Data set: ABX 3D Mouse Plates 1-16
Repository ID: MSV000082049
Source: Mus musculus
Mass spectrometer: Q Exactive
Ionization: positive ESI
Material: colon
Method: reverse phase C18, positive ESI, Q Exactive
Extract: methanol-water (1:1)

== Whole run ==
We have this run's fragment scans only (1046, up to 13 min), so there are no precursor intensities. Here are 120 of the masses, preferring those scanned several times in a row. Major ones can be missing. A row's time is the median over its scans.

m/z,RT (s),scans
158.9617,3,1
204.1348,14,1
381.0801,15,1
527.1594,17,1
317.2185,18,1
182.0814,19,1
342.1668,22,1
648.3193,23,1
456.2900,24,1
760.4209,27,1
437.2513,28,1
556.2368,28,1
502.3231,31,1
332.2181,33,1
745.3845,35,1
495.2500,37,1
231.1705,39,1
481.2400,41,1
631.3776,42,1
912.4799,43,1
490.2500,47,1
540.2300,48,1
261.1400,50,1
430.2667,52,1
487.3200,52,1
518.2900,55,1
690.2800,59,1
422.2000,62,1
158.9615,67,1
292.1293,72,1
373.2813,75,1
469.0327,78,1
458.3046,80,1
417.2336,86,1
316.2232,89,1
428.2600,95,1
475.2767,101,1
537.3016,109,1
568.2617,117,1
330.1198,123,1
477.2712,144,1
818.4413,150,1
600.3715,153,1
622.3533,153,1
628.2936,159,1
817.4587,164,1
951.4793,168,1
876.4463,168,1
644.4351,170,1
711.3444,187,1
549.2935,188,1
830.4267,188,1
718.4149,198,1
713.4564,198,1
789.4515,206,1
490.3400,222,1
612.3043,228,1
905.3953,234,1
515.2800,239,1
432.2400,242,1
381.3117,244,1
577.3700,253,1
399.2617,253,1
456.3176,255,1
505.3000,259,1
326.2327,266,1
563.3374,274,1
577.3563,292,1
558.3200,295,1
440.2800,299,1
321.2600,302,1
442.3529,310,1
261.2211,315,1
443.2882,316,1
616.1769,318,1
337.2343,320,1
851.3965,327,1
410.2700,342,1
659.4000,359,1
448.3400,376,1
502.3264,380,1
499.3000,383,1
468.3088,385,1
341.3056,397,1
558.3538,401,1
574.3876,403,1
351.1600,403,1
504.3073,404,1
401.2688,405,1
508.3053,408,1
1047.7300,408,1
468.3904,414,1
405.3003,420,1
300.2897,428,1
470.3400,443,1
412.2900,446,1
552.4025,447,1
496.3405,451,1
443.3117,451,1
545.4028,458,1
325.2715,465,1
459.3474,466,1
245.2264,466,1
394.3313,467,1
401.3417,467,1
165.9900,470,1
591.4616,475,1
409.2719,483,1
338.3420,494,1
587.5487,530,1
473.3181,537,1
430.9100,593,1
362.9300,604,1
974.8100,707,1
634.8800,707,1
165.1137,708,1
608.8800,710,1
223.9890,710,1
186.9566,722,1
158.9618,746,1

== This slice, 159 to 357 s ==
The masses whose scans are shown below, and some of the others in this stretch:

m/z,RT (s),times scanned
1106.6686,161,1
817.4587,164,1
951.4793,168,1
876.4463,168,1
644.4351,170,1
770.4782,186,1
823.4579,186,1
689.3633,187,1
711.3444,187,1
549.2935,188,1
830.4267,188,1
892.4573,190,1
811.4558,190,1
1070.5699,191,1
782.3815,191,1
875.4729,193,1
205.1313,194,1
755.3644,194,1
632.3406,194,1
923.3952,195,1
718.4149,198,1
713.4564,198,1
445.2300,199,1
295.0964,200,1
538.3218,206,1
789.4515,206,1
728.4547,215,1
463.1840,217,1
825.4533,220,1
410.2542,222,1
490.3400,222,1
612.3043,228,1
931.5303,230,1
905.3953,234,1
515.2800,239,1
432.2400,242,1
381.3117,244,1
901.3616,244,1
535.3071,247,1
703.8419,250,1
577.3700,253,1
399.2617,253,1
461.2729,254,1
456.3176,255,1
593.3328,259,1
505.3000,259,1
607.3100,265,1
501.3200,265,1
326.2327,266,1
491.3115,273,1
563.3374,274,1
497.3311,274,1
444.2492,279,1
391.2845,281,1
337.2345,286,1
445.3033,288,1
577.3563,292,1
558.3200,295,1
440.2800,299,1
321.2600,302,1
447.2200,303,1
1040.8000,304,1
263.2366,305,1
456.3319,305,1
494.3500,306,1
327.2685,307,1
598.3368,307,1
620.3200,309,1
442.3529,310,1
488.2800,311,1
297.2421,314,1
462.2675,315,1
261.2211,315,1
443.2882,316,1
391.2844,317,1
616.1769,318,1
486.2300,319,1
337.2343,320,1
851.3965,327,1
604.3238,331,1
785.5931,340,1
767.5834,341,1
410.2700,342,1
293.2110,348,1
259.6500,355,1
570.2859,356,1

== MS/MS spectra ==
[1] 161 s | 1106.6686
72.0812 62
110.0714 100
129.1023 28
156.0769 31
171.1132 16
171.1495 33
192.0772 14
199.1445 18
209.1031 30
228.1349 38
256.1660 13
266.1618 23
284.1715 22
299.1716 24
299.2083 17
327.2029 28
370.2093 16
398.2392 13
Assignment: Fragments with one fitting formula: 171.1495 C9H19N2O+, 171.1132 C8H15N2O2+, 156.0769 C6H10N3O2+, 129.1023 C6H13N2O+, 110.0714 C5H8N3+, 72.0812 C4H10N+.

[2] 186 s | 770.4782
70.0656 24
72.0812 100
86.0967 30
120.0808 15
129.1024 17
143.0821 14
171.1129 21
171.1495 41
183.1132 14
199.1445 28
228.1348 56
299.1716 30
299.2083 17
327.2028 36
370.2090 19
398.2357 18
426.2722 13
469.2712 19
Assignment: Fragments with one fitting formula: 171.1495 C9H19N2O+, 143.0821 C6H11N2O2+, 129.1024 C6H13N2O+, 120.0808 C8H10N+, 86.0967 C5H12N+, 72.0812 C4H10N+, 70.0656 C4H8N+.

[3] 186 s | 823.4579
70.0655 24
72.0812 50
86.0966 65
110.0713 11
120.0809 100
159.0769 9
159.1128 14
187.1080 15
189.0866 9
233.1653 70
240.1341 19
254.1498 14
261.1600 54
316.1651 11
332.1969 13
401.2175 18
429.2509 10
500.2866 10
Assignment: Fragments with one fitting formula: 159.0769 C6H11N2O3+, 120.0809 C8H10N+, 110.0713 C5H8N3+, 86.0966 C5H12N+, 72.0812 C4H10N+, 70.0655 C4H8N+.

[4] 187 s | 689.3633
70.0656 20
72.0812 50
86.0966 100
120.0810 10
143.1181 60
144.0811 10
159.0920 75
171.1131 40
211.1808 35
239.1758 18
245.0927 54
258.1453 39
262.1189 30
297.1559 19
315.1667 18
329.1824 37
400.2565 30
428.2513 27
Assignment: Best ion formula, uncertain: C32H49N8O9+. (p = 0.59).
Peak assignments: 70.0656 C4H8N+; 72.0812 C4H10N+; 86.0966 C5H12N+; 120.0810 C8H10N+; 143.1181 C7H15N2O+; 144.0811 C10H10N+; 159.0920 C10H11N2+; 171.1131 C8H15N2O2+; 211.1808 C12H23N2O+; 239.1758 C13H23N2O2+; 245.0927 C13H13N2O3+; 258.1453 C11H20N3O4+; 262.1189 C13H16N3O3+; 428.2513 C19H34N5O6+

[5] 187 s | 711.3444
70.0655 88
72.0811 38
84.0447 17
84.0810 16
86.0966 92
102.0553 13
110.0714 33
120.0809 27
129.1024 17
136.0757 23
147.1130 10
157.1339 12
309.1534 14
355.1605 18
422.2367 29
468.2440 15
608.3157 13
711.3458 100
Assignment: Fragments with one fitting formula: 157.1339 C8H17N2O+, 147.1130 C6H15N2O2+, 129.1024 C6H13N2O+, 120.0809 C8H10N+, 110.0714 C5H8N3+, 102.0553 C4H8NO2+, 86.0966 C5H12N+, 84.0810 C5H10N+, 84.0447 C4H6NO+, 72.0811 C4H10N+, 70.0655 C4H8N+.

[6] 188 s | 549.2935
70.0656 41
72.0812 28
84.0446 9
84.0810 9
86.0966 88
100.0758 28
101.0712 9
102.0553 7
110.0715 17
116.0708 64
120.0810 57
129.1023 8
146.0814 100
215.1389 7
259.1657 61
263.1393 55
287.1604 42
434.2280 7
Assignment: C27H41N4O8+; most likely C27H40N4O8 as [M+H]+. No structure assigned. (p = 0.72).
Peak assignments: 70.0656 C4H8N+; 72.0812 C4H10N+; 84.0446 C4H6NO+; 84.0810 C5H10N+; 86.0966 C5H12N+; 100.0758 C5H10NO+; 101.0712 C4H9N2O+; 102.0553 C4H8NO2+; 110.0715 C5H8N3+; 116.0708 C5H10NO2+; 120.0810 C8H10N+; 129.1023 C6H13N2O+; 146.0814 C6H12NO3+; 215.1389 C10H19N2O3+; 259.1657 C12H23N2O4+; 263.1393 C14H19N2O3+; 287.1604 C13H23N2O5+; 434.2280 C22H32N3O6+

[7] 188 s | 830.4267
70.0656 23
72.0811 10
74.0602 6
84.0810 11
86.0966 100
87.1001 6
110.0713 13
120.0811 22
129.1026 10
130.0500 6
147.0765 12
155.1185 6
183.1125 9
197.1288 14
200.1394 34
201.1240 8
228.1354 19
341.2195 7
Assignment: Best ion formula, uncertain: C35H60N9O14+. (p = 0.77).
Peak assignments: 70.0656 C4H8N+; 72.0811 C4H10N+; 74.0602 C3H8NO+; 84.0810 C5H10N+; 86.0966 C5H12N+; 110.0713 C5H8N3+; 120.0811 C8H10N+; 129.1026 C6H13N2O+; 130.0500 C5H8NO3+; 147.0765 C5H11N2O3+; 155.1185 C8H15N2O+; 183.1125 C9H15N2O2+; 197.1288 C10H17N2O2+; 200.1394 C9H18N3O2+; 201.1240 C9H17N2O3+; 228.1354 C10H18N3O3+

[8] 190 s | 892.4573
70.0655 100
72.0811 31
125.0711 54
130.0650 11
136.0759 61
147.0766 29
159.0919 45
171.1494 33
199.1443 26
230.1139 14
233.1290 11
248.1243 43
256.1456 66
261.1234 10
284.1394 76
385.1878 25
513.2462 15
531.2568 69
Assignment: [M+H]+ of C44H61N9O11; probably CC(C)C(N)C(=O)NC(C(=O)NC(Cc1ccc(O)cc1)C(=O)N1CCCC1C(=O)NC(Cc1c[nH]c2ccccc12)C(=O)NC(C(=O)NC(CCC(N)=O)C(=O)O)C(C)O)C(C)C or a near isomer. (p = 0.77). Class: Polypeptides.
Peak assignments: 70.0655 C4H8N+; 72.0811 C4H10N+; 125.0711 C6H9N2O+; 130.0650 C9H8N+; 136.0759 C8H10NO+; 147.0766 C5H11N2O3+; 159.0919 C10H11N2+; 171.1494 C9H19N2O+; 199.1443 C10H19N2O2+; 230.1139 C9H16N3O4+; 233.1290 C13H17N2O2+; 248.1243 C9H18N3O5+; 256.1456 C15H18N3O+; 261.1234 C14H17N2O3+; 284.1394 C16H18N3O2+

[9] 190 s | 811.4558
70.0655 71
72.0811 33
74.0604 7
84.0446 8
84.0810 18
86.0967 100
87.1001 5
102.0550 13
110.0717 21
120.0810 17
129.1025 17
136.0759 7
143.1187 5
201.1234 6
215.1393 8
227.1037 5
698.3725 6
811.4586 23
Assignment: Best ion formula, uncertain: C37H63N8O12+. This ion alone may not settle the call. (p = 0.65).
Peak assignments: 70.0655 C4H8N+; 72.0811 C4H10N+; 74.0604 C3H8NO+; 84.0446 C4H6NO+; 84.0810 C5H10N+; 86.0967 C5H12N+; 102.0550 C4H8NO2+; 110.0717 C5H8N3+; 120.0810 C8H10N+; 129.1025 C6H13N2O+; 136.0759 C8H10NO+; 143.1187 C7H15N2O+; 201.1234 C9H17N2O3+; 215.1393 C10H19N2O3+; 698.3725 C31H52N7O11+; 811.4586 precursor

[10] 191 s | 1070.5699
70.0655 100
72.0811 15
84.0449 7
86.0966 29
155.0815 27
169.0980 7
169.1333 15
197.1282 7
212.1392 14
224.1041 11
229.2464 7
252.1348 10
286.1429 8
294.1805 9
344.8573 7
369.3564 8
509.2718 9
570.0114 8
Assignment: Fragments with one fitting formula: 86.0966 C5H12N+, 84.0449 C4H6NO+, 72.0811 C4H10N+, 70.0655 C4H8N+.

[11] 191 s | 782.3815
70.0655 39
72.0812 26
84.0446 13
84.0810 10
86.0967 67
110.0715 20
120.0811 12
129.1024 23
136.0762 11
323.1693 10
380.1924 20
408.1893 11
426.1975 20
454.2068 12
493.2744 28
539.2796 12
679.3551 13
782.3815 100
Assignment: Best ion formula, uncertain: C35H53N9NaO10+. (p = 0.65). Class: Polypeptides.
Peak assignments: 70.0655 C4H8N+; 72.0812 C4H10N+; 84.0446 C4H6NO+; 84.0810 C5H10N+; 86.0967 C5H12N+; 110.0715 C5H8N3+; 120.0811 C8H10N+; 129.1024 C6H13N2O+; 136.0762 C8H10NO+; 782.3815 precursor

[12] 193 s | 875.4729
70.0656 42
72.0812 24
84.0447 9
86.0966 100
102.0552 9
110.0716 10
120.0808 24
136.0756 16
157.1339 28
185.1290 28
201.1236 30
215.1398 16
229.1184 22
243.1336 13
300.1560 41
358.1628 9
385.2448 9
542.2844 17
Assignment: C50H63N6O8+; most likely C25H31N3O4 as [2M+H]+. No structure assigned. This ion alone may not settle the call. (p = 0.71).
Peak assignments: 70.0656 C4H8N+; 72.0812 C4H10N+; 84.0447 C4H6NO+; 86.0966 C5H12N+; 102.0552 C4H8NO2+; 110.0716 C5H8N3+; 120.0808 C8H10N+; 136.0756 C8H10NO+; 157.1339 C8H17N2O+; 185.1290 C9H17N2O2+; 201.1236 C9H17N2O3+; 215.1398 C10H19N2O3+; 229.1184 C10H17N2O4+; 243.1336 C11H19N2O4+; 300.1560 C13H22N3O5+; 385.2448 C18H33N4O5+

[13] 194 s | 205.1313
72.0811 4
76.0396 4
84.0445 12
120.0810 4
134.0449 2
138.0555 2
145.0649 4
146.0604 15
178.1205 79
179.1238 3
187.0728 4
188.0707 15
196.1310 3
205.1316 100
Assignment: Best ion formula, uncertain: C10H18N2NaO+. (p = 0.73).
Peak assignments: 72.0811 C4H10N+; 84.0445 C4H6NO+; 120.0810 C8H10N+; 178.1205 C9H17NNaO+ (loss of HCN); 205.1316 precursor

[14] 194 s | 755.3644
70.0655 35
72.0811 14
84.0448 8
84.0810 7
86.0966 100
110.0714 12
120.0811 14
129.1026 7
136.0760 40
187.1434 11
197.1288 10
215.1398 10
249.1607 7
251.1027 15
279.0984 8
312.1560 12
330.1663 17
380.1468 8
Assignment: C34H55N6O11S+; most likely C34H54N6O11S as [M+H]+. No structure assigned. (p = 0.86).
Peak assignments: 70.0655 C4H8N+; 72.0811 C4H10N+; 84.0448 C4H6NO+; 84.0810 C5H10N+; 86.0966 C5H12N+; 110.0714 C5H8N3+; 120.0811 C8H10N+; 129.1026 C6H13N2O+; 136.0760 C8H10NO+; 197.1288 C10H17N2O2+; 215.1398 C10H19N2O3+; 249.1607 C14H21N2O2+; 251.1027 C12H15N2O4+; 312.1560 C14H22N3O5+; 330.1663 C14H24N3O6+

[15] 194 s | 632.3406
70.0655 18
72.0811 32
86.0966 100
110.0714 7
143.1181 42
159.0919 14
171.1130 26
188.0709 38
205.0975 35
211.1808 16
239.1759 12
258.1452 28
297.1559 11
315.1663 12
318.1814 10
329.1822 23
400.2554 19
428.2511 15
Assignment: Best ion formula, uncertain: C30H46N7O8+. (p = 0.59).
Peak assignments: 70.0655 C4H8N+; 72.0811 C4H10N+; 86.0966 C5H12N+; 110.0714 C5H8N3+; 143.1181 C7H15N2O+; 159.0919 C10H11N2+; 171.1130 C8H15N2O2+; 188.0709 C11H10NO2+; 205.0975 C11H13N2O2+; 211.1808 C12H23N2O+; 239.1759 C13H23N2O2+; 258.1452 C11H20N3O4+; 315.1663 C13H23N4O5+; 318.1814 C17H24N3O3+; 329.1822 C14H25N4O5+; 400.2554 C18H34N5O5+; 428.2511 C19H34N5O6+

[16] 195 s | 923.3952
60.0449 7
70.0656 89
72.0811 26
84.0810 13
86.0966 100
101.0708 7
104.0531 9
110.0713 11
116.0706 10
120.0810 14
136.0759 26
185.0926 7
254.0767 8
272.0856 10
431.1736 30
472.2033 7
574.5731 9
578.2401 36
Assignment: Fragments with one fitting formula: 136.0759 C8H10NO+, 120.0810 C8H10N+, 116.0706 C5H10NO2+, 110.0713 C5H8N3+, 101.0708 C4H9N2O+, 86.0966 C5H12N+, 84.0810 C5H10N+, 72.0811 C4H10N+, 70.0656 C4H8N+, 60.0449 C2H6NO+.

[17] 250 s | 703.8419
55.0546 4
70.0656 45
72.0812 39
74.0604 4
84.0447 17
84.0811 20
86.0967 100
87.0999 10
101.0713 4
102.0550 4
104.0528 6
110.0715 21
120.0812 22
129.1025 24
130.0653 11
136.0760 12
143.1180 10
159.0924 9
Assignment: Fragments with one fitting formula: 159.0924 C10H11N2+, 143.1180 C7H15N2O+, 136.0760 C8H10NO+, 130.0653 C9H8N+, 129.1025 C6H13N2O+, 120.0812 C8H10N+, 110.0715 C5H8N3+, 86.0967 C5H12N+, 84.0811 C5H10N+, 84.0447 C4H6NO+, 72.0812 C4H10N+, 70.0656 C4H8N+.

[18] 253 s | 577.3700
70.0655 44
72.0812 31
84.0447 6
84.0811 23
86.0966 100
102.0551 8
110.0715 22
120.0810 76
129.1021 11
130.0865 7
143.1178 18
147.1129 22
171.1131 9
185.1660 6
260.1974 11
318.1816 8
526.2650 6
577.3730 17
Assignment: Fragments with one fitting formula: 171.1131 C8H15N2O2+, 147.1129 C6H15N2O2+, 130.0865 C6H12NO2+, 120.0810 C8H10N+, 110.0715 C5H8N3+, 102.0551 C4H8NO2+, 86.0966 C5H12N+, 84.0811 C5H10N+, 84.0447 C4H6NO+, 72.0812 C4H10N+, 70.0655 C4H8N+.

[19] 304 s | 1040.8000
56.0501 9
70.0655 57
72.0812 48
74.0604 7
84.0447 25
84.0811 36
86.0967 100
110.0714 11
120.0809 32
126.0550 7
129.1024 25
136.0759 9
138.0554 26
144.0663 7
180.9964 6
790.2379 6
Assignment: Fragments with one fitting formula: 144.0663 C6H10NO3+, 138.0554 C7H8NO2+, 136.0759 C8H10NO+, 129.1024 C6H13N2O+, 120.0809 C8H10N+, 110.0714 C5H8N3+, 86.0967 C5H12N+, 84.0811 C5H10N+, 84.0447 C4H6NO+, 74.0604 C3H8NO+, 72.0812 C4H10N+, 70.0655 C4H8N+, 56.0501 C3H6N+.

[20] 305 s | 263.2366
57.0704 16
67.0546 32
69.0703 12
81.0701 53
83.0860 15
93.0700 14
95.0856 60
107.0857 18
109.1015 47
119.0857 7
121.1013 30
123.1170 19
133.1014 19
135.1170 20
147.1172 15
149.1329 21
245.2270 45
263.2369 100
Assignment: Composition C18H31O+; not identified further. (p = 1.00). Class: Fatty Acyls.
Peak assignments: 57.0704 C4H9+; 67.0546 C5H7+; 69.0703 C5H9+; 81.0701 C6H9+; 83.0860 C6H11+; 93.0700 C7H9+; 95.0856 C7H11+; 107.0857 C8H11+; 109.1015 C8H13+; 119.0857 C9H11+; 121.1013 C9H13+; 123.1170 C9H15+; 133.1014 C10H13+; 135.1170 C10H15+; 147.1172 C11H15+; 149.1329 C11H17+; 245.2270 C18H29+ (loss of H2O); 263.2369 precursor

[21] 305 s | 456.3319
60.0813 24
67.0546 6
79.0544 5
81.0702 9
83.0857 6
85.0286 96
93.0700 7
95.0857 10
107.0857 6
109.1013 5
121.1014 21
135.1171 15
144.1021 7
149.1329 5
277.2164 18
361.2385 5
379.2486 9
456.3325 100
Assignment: acylcarnitine; CAR 18:2;O2; C25H45NO6; [M+H]+. The places of the oxygens and of any double bond are not determined.
Peak assignments: 60.0813 C3H10N+; 67.0546 C5H7+; 79.0544 C6H7+; 81.0702 C6H9+; 83.0857 C6H11+; 85.0286 C4H5O2+; 93.0700 C7H9+; 95.0857 C7H11+; 107.0857 C8H11+; 109.1013 C8H13+; 121.1014 C9H13+; 135.1171 C10H15+; 144.1021 C7H14NO2+; 149.1329 C11H17+; 277.2164 C18H29O2+; 361.2385 C22H33O4+; 379.2486 C22H35O5+; 456.3325 precursor

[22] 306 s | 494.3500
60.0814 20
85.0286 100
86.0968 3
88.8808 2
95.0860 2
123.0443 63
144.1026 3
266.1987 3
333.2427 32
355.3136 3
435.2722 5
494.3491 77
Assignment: Lipid: CAR 21:4;O2 (C28H47NO6, [M+H]+).
Peak assignments: 60.0814 C3H10N+; 85.0286 C4H5O2+; 123.0443 C7H7O2+; 333.2427 C21H33O3+; 494.3491 precursor

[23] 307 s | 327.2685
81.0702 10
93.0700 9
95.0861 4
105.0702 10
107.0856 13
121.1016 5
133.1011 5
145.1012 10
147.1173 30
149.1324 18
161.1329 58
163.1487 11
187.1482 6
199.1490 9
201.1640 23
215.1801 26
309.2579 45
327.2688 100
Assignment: Composition C23H35O+; not identified further. (p = 1.00). Class: Steroids and steroid derivatives.
Structure candidates for C23H34O [M+H]+, most likely first: 7% C=C1C=CCC23CCC4C(CCC5CC(O)CCC54C)C2CCC13; 6% C#CC(C)C1CCC2C3CC=C4CC(O)CCC4(C)C3CCC12C; 3% CC1CC(O)CC2CCC3=C4CCC5CCCCC5C4=CCC3C12; 84% not listed
Peak assignments: 81.0702 C6H9+; 93.0700 C7H9+; 95.0861 C7H11+; 105.0702 C8H9+; 107.0856 C8H11+; 121.1016 C9H13+; 133.1011 C10H13+; 145.1012 C11H13+; 147.1173 C11H15+; 149.1324 C11H17+; 161.1329 C12H17+; 163.1487 C12H19+; 187.1482 C14H19+; 199.1490 C15H19+; 201.1640 C15H21+; 215.1801 C16H23+; 309.2579 C23H33+ (loss of H2O); 327.2688 precursor

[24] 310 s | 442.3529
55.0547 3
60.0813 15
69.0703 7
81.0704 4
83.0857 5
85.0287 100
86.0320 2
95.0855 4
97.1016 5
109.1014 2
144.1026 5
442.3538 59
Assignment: Lipid: CAR 18:1;O (C25H47NO5, [M+H]+). Only the carbons, unsaturation and extra oxygens of the chain are known.
Peak assignments: 60.0813 C3H10N+; 69.0703 C5H9+; 83.0857 C6H11+; 85.0287 C4H5O2+; 95.0855 C7H11+; 97.1016 C7H13+; 144.1026 C7H14NO2+; 442.3538 precursor

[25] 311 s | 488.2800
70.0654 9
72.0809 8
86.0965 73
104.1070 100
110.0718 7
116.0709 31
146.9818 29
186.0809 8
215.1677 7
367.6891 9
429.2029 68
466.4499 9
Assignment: Composition C26H43NNaO4S+; not identified further. This ion alone may not settle the call. (p = 0.96).
Peak assignments: 70.0654 C4H8N+; 72.0809 C4H10N+; 86.0965 C5H12N+; 104.1070 C5H14NO+; 116.0709 C5H10NO2+

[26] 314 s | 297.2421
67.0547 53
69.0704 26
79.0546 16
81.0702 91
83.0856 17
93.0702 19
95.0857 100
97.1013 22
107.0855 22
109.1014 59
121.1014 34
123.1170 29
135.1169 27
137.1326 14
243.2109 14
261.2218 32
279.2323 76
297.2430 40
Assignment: Composition C18H33O3+; not identified further. (p = 1.00).
Peak assignments: 67.0547 C5H7+; 69.0704 C5H9+; 79.0546 C6H7+; 81.0702 C6H9+; 83.0856 C6H11+; 93.0702 C7H9+; 95.0857 C7H11+; 97.1013 C7H13+; 107.0855 C8H11+; 109.1014 C8H13+; 121.1014 C9H13+; 123.1170 C9H15+; 135.1169 C10H15+; 137.1326 C10H17+; 243.2109 C18H27+ (loss of 3 H2O); 261.2218 C18H29O+ (loss of 2 H2O); 279.2323 C18H31O2+ (loss of H2O); 297.2430 precursor

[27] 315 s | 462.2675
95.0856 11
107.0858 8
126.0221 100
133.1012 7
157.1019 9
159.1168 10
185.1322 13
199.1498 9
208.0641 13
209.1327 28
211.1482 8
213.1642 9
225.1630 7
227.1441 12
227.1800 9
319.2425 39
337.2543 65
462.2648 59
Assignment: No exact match. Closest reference: taurohyocholic acid, CC(CCC(=O)NCCS(=O)(=O)O)C1CCC2C3C(O)C(O)C4CC(O)CCC4(C)C3CCC12C ([M+H-2H2O]+ 480.2778), shifted by -18.0106 (-H2O). (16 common, 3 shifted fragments) Ion formula C26H40NO4S+. The scaffold is a hypothesis.
Peak assignments: 95.0856 C7H11+; 107.0858 C8H11+; 126.0221 C2H8NO3S+; 133.1012 C10H13+; 157.1019 C12H13+; 159.1168 C12H15+; 185.1322 C14H17+; 208.0641 C7H14NO4S+; 209.1327 C16H17+; 213.1642 C16H21+; 227.1441 C16H19O+; 227.1800 C17H23+; 319.2425 C24H31+; 337.2543 C24H33O+; 462.2648 precursor

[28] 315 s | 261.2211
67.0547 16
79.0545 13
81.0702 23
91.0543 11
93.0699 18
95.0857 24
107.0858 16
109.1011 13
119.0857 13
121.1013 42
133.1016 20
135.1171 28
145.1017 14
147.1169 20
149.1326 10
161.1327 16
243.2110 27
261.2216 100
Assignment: Composition C18H29O+; not identified further. (p = 1.00). Class: Fatty Acyls.
Peak assignments: 67.0547 C5H7+; 79.0545 C6H7+; 81.0702 C6H9+; 91.0543 C7H7+; 93.0699 C7H9+; 95.0857 C7H11+; 107.0858 C8H11+; 109.1011 C8H13+; 119.0857 C9H11+; 121.1013 C9H13+; 133.1016 C10H13+; 135.1171 C10H15+; 145.1017 C11H13+; 147.1169 C11H15+; 149.1326 C11H17+; 161.1327 C12H17+; 243.2110 C18H27+ (loss of H2O); 261.2216 precursor

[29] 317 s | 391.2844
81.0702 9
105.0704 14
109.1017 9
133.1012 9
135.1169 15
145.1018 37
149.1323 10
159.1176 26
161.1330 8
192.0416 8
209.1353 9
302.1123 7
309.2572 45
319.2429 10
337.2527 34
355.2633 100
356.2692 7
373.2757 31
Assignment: Composition C24H39O4+; not identified further. (p = 1.00). Class: Steroids and steroid derivatives.
Peak assignments: 81.0702 C6H9+; 105.0704 C8H9+; 109.1017 C8H13+; 133.1012 C10H13+; 135.1169 C10H15+; 145.1018 C11H13+; 149.1323 C11H17+; 159.1176 C12H15+; 161.1330 C12H17+; 309.2572 C23H33+; 319.2429 C24H31+; 337.2527 C24H33O+ (loss of 3 H2O); 355.2633 C24H35O2+ (loss of 2 H2O); 373.2757 C24H37O3+ (loss of H2O)

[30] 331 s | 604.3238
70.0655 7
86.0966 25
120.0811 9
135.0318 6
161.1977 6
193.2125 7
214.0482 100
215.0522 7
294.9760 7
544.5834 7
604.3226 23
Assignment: C34H47NNaO7+; most likely C34H47NO7 as [M+Na]+. No structure assigned. This scan alone may not settle the call. (p = 0.75).
Structure candidates for C34H47NO7 [M+Na]+, most likely first: 12% CC(CCC(=O)O)C1CCC2C3C(O)CC4CC(OC(=O)CC5C(=O)Nc6ccccc65)CCC4(C)C3CC(O)C12C (in silico); 88% not listed
Peak assignments: 70.0655 C4H8N+; 86.0966 C5H12N+; 120.0811 C8H10N+; 214.0482 C10H9NNaO3+; 604.3226 precursor

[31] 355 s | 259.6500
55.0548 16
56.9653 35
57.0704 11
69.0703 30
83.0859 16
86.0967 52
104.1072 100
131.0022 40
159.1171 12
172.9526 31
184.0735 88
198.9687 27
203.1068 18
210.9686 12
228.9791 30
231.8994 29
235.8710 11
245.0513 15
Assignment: Fragments with one fitting formula: 57.0704 C4H9+, 55.0548 C4H7+.

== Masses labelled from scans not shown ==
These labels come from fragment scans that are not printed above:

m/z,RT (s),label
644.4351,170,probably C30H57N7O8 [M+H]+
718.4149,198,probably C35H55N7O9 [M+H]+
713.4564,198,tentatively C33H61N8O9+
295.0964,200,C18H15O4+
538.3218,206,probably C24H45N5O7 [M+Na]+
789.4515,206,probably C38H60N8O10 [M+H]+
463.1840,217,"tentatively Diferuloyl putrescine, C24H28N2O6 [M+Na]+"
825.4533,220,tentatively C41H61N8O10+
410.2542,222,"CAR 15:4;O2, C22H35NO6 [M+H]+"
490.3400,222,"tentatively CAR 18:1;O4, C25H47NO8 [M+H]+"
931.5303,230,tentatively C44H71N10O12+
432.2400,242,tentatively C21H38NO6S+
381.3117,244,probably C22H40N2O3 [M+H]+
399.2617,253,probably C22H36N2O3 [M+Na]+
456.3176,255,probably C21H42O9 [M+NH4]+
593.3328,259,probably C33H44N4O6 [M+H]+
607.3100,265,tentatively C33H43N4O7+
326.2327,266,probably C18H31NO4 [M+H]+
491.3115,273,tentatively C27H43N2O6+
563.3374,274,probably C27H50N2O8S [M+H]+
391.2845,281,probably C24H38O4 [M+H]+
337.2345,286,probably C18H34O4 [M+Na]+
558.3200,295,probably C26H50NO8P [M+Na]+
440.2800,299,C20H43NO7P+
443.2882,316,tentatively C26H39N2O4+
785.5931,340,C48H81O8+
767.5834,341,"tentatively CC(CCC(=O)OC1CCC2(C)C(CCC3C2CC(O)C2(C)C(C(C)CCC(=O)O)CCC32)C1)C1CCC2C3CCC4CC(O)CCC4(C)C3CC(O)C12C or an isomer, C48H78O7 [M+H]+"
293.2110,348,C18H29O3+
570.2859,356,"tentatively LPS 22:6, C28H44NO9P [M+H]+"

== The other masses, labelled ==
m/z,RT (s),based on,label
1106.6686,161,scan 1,no label
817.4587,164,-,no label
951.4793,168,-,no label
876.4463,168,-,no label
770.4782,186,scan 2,no label
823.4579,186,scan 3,no label
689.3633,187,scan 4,tentatively C32H49N8O9+
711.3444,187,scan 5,no label
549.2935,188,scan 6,probably C27H40N4O8 [M+H]+
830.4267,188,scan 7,tentatively C35H60N9O14+
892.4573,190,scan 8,"likely CC(C)C(N)C(=O)NC(C(=O)NC(Cc1ccc(O)cc1)C(=O)N1CCCC1C(=O)NC(Cc1c[nH]c2ccccc12)C(=O)NC(C(=O)NC(CCC(N)=O)C(=O)O)C(C)O)C(C)C or an isomer, C44H61N9O11 [M+H]+"
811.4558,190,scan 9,tentatively C37H63N8O12+
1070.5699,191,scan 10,no label
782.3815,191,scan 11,tentatively C35H53N9NaO10+
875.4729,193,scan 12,probably C25H31N3O4 [2M+H]+
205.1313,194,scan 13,tentatively C10H18N2NaO+
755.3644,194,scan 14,probably C34H54N6O11S [M+H]+
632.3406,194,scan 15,tentatively C30H46N7O8+
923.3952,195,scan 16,no label
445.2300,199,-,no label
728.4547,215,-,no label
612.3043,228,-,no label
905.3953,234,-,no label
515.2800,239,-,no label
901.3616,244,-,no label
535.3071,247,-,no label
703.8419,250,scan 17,no label
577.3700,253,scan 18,no label
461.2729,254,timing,probably [M+Na]+ of the molecule that gives 456.3176 (C21H42O9)
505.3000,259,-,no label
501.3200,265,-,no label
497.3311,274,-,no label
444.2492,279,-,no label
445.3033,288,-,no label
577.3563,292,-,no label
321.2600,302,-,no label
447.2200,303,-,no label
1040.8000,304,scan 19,no label
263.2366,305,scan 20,C18H31O+
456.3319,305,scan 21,"CAR 18:2;O2, C25H45NO6 [M+H]+"
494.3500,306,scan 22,"CAR 21:4;O2, C28H47NO6 [M+H]+"
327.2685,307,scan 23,C23H35O+
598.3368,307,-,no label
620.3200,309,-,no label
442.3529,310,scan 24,"CAR 18:1;O, C25H47NO5 [M+H]+"
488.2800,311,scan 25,probably C26H43NNaO4S+
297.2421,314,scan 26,C18H33O3+
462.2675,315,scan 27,C26H40NO4S+
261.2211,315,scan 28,C18H29O+
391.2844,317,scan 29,C24H39O4+
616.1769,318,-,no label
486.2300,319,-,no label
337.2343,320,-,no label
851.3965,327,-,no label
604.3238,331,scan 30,probably C34H47NO7 [M+Na]+
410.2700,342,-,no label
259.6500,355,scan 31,no label

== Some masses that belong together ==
- At 255 s, 2 masses probably come from one molecule, C21H42O9: 456.3176 [M+NH4]+ and 461.2729 [M+Na]+.